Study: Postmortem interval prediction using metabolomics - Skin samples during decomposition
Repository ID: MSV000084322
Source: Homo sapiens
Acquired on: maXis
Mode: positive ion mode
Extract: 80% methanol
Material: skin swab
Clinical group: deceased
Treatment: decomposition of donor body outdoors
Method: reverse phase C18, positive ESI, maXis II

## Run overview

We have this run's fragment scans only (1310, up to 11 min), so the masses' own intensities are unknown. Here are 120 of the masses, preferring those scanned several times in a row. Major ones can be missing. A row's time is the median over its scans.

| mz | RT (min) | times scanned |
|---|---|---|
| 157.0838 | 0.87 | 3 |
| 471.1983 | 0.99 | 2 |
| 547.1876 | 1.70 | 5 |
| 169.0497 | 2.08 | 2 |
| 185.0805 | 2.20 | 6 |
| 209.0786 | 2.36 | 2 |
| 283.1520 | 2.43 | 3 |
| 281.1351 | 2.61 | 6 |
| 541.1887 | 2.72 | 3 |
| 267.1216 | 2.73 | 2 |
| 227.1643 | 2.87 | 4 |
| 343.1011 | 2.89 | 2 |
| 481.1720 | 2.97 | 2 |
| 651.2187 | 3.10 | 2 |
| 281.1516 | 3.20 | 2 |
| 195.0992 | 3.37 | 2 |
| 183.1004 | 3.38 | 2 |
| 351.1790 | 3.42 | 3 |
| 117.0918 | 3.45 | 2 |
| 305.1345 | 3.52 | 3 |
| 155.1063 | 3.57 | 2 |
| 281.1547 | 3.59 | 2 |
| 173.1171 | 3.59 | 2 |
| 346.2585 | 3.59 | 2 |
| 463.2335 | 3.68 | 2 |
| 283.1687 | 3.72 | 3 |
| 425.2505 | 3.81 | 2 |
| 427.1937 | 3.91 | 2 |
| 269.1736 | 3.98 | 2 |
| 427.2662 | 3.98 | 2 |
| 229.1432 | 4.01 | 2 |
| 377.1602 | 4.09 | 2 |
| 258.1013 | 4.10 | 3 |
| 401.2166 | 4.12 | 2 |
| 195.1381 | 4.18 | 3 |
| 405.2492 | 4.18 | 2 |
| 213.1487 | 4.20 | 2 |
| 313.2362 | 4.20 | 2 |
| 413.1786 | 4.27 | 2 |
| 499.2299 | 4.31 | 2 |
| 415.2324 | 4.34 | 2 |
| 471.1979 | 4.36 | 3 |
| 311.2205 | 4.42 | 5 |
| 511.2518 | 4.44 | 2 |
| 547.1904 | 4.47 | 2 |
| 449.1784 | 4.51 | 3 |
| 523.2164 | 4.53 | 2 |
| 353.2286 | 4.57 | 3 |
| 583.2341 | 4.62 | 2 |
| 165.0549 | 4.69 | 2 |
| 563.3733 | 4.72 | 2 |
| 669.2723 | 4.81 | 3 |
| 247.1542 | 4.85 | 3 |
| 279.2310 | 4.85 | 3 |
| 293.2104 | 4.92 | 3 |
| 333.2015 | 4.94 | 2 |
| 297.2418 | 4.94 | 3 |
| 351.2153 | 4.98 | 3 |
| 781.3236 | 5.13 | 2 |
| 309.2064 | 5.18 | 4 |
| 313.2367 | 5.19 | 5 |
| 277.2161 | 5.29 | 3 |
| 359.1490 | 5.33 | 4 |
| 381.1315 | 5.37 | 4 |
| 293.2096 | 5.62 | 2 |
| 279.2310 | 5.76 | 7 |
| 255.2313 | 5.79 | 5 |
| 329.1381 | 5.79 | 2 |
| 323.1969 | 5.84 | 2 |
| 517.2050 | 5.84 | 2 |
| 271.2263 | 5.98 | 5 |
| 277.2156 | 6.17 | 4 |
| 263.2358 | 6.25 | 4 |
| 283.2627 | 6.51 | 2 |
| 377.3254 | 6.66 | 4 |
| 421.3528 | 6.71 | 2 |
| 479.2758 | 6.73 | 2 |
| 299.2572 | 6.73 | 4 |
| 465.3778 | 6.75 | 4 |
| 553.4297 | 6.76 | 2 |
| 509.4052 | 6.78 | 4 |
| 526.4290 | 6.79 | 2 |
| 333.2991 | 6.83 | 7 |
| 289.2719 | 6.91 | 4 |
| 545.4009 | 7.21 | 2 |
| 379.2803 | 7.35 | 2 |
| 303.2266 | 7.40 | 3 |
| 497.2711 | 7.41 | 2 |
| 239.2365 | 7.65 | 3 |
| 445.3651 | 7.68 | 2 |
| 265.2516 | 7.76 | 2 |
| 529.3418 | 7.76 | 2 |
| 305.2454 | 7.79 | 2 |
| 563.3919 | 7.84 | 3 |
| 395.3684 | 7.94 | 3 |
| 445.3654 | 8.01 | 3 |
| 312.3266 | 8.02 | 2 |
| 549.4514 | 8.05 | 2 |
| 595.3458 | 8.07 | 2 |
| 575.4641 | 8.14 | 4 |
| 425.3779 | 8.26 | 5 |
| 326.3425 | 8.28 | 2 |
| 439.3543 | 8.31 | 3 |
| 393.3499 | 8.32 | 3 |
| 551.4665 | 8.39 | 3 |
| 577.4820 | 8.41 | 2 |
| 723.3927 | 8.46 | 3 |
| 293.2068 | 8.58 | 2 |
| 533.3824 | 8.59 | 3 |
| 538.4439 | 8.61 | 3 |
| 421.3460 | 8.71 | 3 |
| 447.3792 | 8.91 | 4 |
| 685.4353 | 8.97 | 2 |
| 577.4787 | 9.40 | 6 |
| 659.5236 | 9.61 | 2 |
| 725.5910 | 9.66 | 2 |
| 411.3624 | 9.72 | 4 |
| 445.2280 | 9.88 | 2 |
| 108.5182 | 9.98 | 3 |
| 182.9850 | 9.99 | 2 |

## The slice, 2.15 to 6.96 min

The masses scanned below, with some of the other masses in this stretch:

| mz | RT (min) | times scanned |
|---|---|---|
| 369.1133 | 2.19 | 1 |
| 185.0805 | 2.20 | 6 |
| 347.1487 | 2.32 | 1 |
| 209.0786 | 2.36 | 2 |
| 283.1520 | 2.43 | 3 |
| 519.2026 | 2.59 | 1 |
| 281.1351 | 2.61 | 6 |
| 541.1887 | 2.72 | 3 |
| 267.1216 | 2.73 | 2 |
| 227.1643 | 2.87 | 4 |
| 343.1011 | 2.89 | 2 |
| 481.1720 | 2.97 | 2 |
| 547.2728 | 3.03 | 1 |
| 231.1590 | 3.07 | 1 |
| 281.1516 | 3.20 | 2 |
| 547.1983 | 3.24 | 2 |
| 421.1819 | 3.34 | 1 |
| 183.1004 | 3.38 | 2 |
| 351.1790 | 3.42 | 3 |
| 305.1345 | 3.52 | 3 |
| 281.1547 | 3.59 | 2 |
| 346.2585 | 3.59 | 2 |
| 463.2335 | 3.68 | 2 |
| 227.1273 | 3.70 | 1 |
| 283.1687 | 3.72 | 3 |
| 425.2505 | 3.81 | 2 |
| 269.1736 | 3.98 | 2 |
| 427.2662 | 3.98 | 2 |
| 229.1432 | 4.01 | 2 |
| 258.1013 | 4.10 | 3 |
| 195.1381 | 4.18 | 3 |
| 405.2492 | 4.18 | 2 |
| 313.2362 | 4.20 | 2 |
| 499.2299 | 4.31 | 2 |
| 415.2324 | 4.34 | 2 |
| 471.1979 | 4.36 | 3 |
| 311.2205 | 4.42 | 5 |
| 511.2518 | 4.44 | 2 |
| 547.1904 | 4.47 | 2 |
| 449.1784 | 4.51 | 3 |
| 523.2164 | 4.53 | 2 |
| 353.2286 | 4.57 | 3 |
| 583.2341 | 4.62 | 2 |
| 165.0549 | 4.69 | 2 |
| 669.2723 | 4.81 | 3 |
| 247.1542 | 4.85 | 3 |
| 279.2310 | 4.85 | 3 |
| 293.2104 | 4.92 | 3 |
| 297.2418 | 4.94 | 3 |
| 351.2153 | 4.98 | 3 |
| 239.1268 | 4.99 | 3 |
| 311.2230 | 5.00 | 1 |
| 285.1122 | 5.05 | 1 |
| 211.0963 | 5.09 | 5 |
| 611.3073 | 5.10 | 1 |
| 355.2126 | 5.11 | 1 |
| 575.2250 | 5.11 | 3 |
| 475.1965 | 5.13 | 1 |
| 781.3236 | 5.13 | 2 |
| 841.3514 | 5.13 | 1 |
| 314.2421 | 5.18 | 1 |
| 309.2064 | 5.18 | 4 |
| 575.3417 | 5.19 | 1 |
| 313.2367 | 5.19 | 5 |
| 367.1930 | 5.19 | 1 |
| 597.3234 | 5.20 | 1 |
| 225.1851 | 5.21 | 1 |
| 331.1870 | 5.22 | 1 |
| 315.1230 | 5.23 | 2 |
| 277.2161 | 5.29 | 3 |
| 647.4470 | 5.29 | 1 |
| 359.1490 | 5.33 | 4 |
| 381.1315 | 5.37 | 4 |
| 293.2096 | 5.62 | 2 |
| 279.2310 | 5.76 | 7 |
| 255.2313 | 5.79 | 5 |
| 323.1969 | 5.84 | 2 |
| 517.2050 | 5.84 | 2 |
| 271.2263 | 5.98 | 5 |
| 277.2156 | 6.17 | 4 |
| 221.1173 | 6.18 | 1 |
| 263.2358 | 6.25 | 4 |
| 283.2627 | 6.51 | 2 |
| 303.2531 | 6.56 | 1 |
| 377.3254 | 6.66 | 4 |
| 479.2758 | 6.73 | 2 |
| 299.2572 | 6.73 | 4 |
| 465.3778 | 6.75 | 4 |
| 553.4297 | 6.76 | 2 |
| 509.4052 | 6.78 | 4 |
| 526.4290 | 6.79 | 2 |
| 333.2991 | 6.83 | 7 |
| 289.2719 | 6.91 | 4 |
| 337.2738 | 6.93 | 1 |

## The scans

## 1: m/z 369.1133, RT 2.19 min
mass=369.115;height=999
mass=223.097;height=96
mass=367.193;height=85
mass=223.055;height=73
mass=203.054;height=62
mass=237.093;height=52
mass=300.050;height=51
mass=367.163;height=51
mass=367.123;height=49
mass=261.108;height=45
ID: Tentative composition C15H22NaO9+. Another ion of the same compound would help confirm this.

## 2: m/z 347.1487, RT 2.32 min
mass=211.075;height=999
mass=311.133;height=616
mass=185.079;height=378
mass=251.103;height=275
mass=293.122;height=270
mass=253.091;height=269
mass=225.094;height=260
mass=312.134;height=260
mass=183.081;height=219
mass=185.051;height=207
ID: Tentative composition C19H23O6+.

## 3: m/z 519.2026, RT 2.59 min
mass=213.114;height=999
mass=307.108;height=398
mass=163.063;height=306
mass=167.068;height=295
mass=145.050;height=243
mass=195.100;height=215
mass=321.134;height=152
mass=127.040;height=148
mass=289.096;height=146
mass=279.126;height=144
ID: Likely formula C23H34O13 ([M+H]+, ion C23H35O13+).
Peaks:
127.040 C6H7O3+
145.050 C6H9O4+
195.100 C11H15O3+
213.114 C11H17O4+
321.134 C17H21O6+
Candidates for C23H34O13 [M+H]+, with the chance of each:
COc1cc(CCCO)cc(OC)c1OC1OC(COC(=O)CC(C)(O)CC(=O)O)C(O)C(O)C1O (in silico) (0.16)
other (0.84)

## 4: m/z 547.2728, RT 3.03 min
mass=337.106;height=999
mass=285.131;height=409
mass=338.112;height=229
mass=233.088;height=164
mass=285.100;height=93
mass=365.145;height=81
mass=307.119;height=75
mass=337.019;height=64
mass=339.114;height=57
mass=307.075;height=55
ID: The ion is C24H44NaO12+. Another ion of the same compound would help confirm this. Much of the strong signal is not assigned to this ion.

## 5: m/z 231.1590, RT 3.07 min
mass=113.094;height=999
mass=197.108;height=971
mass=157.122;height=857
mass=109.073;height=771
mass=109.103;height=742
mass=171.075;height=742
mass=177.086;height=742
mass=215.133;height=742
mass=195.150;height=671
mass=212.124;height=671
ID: Small ions: 109.103 C8H13+.

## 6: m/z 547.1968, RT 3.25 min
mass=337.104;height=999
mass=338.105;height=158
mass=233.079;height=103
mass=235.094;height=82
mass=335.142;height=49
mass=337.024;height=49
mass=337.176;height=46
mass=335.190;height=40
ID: Not annotated.

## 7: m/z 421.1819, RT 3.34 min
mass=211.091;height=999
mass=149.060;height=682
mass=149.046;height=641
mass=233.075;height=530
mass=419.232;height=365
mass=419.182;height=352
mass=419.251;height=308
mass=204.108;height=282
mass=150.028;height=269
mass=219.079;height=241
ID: Tentative composition C22H29O8+. This scan alone may not settle the call. Much of the strong signal is not assigned to this ion.

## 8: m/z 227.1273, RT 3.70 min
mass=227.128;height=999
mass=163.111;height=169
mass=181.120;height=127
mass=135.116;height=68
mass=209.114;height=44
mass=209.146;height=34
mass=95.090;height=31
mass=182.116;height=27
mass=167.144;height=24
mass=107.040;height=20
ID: The ion is C12H19O4+.
Peaks:
135.116 C10H15+ (loss of C2H4O4)
163.111 C11H15O+ (loss of CH2O2 + H2O)
181.120 C11H17O2+ (loss of CH2O2)
227.128 C12H19O4+ precursor

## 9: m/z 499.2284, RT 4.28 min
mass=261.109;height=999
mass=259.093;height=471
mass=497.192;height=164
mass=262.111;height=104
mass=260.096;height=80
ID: The ion is C26H36NaO8+.
Peaks:
259.093 C13H16NaO4+
261.109 C13H18NaO4+

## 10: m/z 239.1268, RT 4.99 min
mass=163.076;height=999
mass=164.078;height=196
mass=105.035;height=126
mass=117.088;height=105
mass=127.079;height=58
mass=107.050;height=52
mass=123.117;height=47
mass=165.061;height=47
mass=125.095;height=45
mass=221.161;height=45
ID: Likely formula C13H18O4 ([M+H]+, ion C13H19O4+). Likely class: Benzene and substituted derivatives. This scan alone may not settle the call.
Peaks:
105.035 C7H5O+
107.050 C7H7O+
123.117 C9H15+
125.095 C8H13O+
163.076 C10H11O2+ (loss of C3H8O2)
Candidates for C13H18O4 [M+H]+, with the chance of each:
1-(2-hydroxypropoxy)propan-2-yl benzoate, CC(O)COCC(C)OC(=O)c1ccccc1 (0.17)
1-(1-hydroxypropan-2-yloxy)propan-2-yl benzoate, CC(CO)OCC(C)OC(=O)c1ccccc1 (0.08)
2-(2-hydroxypropoxy)propyl benzoate, CC(O)COC(C)COC(=O)c1ccccc1 (0.08)
3-(3-hydroxypropoxy)propyl benzoate, O=C(OCCCOCCCO)c1ccccc1 (0.05)
2-(1-hydroxypropan-2-yloxy)propyl benzoate, CC(CO)OC(C)COC(=O)c1ccccc1 (0.04)
other (0.58)

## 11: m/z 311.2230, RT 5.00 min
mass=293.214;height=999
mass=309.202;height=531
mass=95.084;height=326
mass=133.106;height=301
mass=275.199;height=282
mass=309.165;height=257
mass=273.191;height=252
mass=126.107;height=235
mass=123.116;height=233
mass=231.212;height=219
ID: Tentative composition C18H31O4+. This scan alone may not settle the call. Much of the strong signal is not assigned to this ion.

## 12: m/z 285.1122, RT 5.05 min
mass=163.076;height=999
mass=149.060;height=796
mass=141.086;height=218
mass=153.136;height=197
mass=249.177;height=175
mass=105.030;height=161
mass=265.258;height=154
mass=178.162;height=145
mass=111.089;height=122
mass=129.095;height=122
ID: Tentative composition C17H17O4+.

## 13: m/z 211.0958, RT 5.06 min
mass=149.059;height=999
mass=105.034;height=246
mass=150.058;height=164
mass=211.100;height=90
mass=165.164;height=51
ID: Likely 2-(2-Hydroxyethoxy)ethyl benzoate, O=C(OCCOCCO)c1ccccc1 (C11H14O4, [M+H]+). Likely class: Benzene and substituted derivatives. This scan alone may not settle the call.
Peaks:
105.034 C7H5O+ benzoyl
149.059 C9H9O2+ (piece *CCOC(=O)c1ccccc1)
Candidates for C11H14O4 [M+H]+, with the chance of each:
2-(2-Hydroxyethoxy)ethyl benzoate, O=C(OCCOCCO)c1ccccc1 (0.77)
other (0.23)

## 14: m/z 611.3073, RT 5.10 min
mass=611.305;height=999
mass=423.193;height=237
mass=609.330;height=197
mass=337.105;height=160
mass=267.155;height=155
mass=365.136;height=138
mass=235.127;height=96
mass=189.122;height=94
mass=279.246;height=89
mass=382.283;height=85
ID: Tentative composition C29H48NaO12+. Another ion of the same compound would help confirm this.

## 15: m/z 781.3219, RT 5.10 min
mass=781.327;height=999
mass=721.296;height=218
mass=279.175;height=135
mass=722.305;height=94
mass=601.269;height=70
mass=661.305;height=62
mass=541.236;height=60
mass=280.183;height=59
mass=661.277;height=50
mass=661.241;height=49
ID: Tentative composition C36H54NaO17+.

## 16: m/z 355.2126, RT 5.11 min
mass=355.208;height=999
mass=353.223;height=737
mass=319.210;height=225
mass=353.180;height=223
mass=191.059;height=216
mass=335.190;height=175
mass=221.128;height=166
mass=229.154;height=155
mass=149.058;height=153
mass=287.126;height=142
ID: Not annotated.

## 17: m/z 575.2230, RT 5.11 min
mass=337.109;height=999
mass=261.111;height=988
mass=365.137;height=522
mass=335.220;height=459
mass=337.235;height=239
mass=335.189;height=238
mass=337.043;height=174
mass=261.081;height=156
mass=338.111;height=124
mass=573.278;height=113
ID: Likely formula C31H36O9 ([M+Na]+, ion C31H36NaO9+). This scan alone may not settle the call.
Peaks:
337.109 C20H17O5+

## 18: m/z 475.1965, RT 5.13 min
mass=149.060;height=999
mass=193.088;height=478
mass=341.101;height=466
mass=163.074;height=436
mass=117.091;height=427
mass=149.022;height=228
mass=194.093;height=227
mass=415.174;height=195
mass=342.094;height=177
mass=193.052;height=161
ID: Neutral losses: C2H4O2 to 415.174.

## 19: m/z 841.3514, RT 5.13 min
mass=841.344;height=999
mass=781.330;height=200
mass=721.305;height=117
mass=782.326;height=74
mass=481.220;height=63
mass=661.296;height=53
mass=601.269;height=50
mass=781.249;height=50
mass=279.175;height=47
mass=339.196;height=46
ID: Neutral losses: C2H4O2 to 781.330, C6H12O6 to 661.296.

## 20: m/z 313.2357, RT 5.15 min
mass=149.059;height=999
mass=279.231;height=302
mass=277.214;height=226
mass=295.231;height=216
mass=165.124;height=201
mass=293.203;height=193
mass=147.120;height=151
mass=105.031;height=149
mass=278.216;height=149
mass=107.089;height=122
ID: Tentative composition C18H33O4+.

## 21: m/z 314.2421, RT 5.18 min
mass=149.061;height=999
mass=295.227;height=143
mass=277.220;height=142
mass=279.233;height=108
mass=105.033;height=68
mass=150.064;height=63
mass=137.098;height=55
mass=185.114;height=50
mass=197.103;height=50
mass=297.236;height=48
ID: Tentative composition C18H33O4+. What was isolated is the M+1 isotope of that ion.

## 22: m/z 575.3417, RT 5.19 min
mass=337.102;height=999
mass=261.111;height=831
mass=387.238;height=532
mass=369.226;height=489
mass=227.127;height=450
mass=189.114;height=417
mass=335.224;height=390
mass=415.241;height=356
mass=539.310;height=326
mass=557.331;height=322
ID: Tentative composition C29H51O11+. This scan alone may not settle the call.
Peaks:
189.114 C9H17O4+
227.127 C12H19O4+
261.111 C15H17O4+
335.224 C20H31O4+
369.226 C20H33O6+
387.238 C20H35O7+
557.331 C29H49O10+ (loss of H2O)

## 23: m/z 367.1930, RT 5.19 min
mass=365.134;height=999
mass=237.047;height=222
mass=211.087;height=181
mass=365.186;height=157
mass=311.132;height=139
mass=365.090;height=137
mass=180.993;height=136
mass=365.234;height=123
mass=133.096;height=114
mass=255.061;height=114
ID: Neutral losses: C4H8 to 311.132. Small ions: 133.096 C5H13N2O2+.

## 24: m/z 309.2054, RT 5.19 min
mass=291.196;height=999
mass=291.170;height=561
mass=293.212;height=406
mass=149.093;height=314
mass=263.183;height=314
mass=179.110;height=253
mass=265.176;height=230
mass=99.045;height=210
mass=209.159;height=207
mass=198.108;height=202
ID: Tentative composition C18H29O4+. This scan alone may not settle the call. Much of the strong signal is not assigned to this ion.

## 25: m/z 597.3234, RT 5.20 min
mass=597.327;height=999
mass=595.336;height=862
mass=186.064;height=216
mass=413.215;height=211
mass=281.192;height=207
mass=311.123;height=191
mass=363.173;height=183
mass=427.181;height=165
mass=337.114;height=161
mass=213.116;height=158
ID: Tentative composition C29H50NaO11+. Another ion of the same compound would help confirm this.

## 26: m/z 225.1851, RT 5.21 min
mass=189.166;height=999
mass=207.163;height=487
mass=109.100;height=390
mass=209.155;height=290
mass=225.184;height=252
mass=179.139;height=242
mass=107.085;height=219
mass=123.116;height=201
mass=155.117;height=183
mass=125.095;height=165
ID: Likely formula C14H24O2 ([M+H]+, ion C14H25O2+).

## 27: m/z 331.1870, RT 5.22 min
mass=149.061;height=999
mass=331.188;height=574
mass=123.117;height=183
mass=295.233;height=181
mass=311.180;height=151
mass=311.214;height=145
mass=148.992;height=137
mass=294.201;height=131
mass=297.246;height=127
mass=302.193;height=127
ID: Tentative composition C20H27O4+. This scan alone may not settle the call.

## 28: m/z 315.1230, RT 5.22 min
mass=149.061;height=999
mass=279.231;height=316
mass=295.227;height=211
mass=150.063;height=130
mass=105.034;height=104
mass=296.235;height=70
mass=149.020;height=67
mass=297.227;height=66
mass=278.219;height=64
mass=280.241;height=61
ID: Likely Diethylene glycol dibenzoate, O=C(OCCOCCOC(=O)c1ccccc1)c1ccccc1 (C18H18O5, [M+H]+). This scan alone may not settle the call.
Peaks:
105.034 C7H5O+ benzoyl
149.061 C9H9O2+ (piece *CCOC(=O)c1ccccc1)
Candidates for C18H18O5 [M+H]+, with the chance of each:
Diethylene glycol dibenzoate, O=C(OCCOCCOC(=O)c1ccccc1)c1ccccc1 (0.83)
other (0.17)

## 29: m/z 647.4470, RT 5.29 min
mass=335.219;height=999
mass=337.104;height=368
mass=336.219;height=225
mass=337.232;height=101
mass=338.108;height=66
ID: The ion is C36H64NaO8+.
Peaks:
337.232 C18H34NaO4+

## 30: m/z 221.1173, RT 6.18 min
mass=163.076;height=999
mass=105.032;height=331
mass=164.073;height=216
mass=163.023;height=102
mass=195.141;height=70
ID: The ion is C13H17O3+.
Peaks:
105.032 C7H5O+
163.076 C10H11O2+ (loss of C3H6O)

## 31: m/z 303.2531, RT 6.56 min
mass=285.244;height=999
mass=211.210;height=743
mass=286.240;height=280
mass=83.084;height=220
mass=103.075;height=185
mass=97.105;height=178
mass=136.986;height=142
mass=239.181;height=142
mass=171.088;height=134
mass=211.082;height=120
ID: A weak lead: MG 14:0, C17H34O4, [M+H]+. Much of the strong signal is not assigned to this ion.

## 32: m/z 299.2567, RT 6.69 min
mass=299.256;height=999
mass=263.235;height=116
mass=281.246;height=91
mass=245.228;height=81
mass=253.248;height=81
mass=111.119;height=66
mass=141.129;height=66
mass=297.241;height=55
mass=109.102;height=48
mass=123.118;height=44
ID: The ion is C18H35O3+.
Peaks:
109.102 C8H13+
123.118 C9H15+
141.129 C9H17O+
245.228 C18H29+ (loss of 3 H2O)
263.235 C18H31O+ (loss of 2 H2O)
281.246 C18H33O2+ (loss of H2O)
299.256 C18H35O3+ precursor

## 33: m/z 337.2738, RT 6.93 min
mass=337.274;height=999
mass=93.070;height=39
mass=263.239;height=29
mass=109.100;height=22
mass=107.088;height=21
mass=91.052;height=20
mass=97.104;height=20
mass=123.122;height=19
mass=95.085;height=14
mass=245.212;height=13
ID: Tentative composition C21H37O3+.

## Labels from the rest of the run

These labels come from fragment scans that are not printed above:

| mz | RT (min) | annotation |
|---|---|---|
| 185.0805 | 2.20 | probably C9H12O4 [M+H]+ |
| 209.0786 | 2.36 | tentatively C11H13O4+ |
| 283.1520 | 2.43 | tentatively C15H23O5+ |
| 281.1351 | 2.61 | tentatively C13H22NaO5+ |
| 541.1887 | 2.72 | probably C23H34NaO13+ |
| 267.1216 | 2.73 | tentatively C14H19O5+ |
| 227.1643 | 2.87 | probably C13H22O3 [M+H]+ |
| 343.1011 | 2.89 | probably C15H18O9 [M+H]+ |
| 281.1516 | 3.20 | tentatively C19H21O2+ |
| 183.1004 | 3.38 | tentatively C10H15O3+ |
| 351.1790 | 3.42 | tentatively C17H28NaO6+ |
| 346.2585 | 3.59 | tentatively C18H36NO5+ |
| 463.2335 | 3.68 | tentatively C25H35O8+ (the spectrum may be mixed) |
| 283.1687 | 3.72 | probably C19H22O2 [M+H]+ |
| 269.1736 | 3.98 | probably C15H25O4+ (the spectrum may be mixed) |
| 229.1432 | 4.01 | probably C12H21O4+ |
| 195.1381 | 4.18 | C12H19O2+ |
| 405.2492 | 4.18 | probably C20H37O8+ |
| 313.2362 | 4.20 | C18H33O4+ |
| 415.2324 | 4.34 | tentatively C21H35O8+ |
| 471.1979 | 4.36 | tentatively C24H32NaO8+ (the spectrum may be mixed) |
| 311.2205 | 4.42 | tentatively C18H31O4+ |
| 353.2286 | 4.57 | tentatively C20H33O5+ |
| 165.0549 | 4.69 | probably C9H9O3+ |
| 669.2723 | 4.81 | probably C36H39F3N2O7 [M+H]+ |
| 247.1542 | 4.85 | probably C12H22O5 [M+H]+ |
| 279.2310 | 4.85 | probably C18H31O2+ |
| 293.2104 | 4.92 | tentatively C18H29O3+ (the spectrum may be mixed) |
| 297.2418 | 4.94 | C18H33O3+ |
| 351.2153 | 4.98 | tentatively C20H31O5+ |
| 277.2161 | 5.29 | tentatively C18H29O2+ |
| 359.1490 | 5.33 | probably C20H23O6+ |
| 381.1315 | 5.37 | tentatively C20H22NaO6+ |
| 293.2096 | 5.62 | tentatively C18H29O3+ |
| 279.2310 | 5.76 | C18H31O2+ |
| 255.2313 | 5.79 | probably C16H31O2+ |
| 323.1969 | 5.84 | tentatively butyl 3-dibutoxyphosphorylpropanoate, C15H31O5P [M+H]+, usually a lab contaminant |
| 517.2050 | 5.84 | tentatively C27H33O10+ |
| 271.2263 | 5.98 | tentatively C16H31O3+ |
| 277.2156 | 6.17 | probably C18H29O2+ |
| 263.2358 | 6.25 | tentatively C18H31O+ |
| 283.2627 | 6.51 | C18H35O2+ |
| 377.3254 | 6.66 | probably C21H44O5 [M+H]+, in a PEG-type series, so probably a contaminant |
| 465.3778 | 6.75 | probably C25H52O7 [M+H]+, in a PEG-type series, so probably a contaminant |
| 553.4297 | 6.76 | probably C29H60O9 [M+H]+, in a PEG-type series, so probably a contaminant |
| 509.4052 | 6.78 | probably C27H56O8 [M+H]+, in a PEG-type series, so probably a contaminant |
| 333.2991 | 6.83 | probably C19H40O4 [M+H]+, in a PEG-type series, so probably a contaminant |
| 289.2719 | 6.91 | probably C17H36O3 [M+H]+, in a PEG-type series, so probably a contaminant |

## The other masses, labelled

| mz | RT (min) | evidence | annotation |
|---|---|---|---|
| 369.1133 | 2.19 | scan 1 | tentatively C15H22NaO9+ |
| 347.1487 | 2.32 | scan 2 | tentatively C19H23O6+ |
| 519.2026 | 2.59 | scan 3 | probably C23H34O13 [M+H]+ |
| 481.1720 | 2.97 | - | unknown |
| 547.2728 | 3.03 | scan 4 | probably C24H44NaO12+ (the spectrum may be mixed) |
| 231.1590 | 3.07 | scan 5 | unknown |
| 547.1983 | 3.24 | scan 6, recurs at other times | unknown (perhaps background, or a peak's tail) |
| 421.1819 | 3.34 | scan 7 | tentatively C22H29O8+ (the spectrum may be mixed) |
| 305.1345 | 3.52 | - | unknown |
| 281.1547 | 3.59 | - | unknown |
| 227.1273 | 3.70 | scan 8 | C12H19O4+ |
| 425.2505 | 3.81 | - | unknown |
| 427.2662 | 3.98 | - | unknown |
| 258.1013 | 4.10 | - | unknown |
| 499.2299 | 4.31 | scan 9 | C26H36NaO8+ |
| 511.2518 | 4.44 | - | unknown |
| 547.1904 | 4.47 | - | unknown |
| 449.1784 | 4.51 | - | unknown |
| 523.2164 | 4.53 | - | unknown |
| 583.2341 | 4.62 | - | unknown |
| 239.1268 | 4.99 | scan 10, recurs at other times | probably C13H18O4 [M+H]+ (perhaps background, or a peak's tail) |
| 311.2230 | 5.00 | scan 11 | tentatively C18H31O4+ (the spectrum may be mixed) |
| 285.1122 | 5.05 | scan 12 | tentatively C17H17O4+ |
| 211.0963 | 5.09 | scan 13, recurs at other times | likely 2-(2-Hydroxyethoxy)ethyl benzoate, C11H14O4 [M+H]+, usually a lab contaminant (perhaps background, or a peak's tail) |
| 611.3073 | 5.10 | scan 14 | tentatively C29H48NaO12+ |
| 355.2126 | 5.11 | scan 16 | unknown |
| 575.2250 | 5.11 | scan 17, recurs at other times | probably C31H36O9 [M+Na]+ (perhaps background, or a peak's tail) |
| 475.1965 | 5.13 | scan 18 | unknown |
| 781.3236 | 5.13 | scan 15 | tentatively C36H54NaO17+ |
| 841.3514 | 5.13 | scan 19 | unknown |
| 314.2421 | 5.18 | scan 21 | perhaps an isotope peak of C18H33O4+ |
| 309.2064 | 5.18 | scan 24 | tentatively C18H29O4+ (the spectrum may be mixed) |
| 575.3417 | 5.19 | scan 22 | tentatively C29H51O11+ |
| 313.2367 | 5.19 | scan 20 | tentatively C18H33O4+ |
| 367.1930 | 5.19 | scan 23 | unknown |
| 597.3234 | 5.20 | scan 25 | tentatively C29H50NaO11+ |
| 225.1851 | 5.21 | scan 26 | probably C14H24O2 [M+H]+ |
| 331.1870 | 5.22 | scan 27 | tentatively C20H27O4+ |
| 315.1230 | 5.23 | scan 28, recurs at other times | likely Diethylene glycol dibenzoate, C18H18O5 [M+H]+, usually a lab contaminant (perhaps background, or a peak's tail) |
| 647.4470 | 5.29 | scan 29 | C36H64NaO8+ |
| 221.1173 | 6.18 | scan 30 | C13H17O3+ |
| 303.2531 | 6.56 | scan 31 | tentatively MG 14:0, C17H34O4 [M+H]+ (the spectrum may be mixed) |
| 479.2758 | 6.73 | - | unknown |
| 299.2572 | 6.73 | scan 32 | C18H35O3+ |
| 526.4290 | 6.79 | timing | probably [M+NH4]+ of the molecule that gives 509.4052 (C27H56O8), in a PEG-type series, so probably a contaminant |
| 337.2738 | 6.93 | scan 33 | tentatively C21H37O3+ |

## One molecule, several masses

- At 6.78 min, 2 masses probably come from one molecule, C27H56O8, in a PEG-type series, so probably a contaminant: 509.4052 [M+H]+ and 526.4290 [M+NH4]+.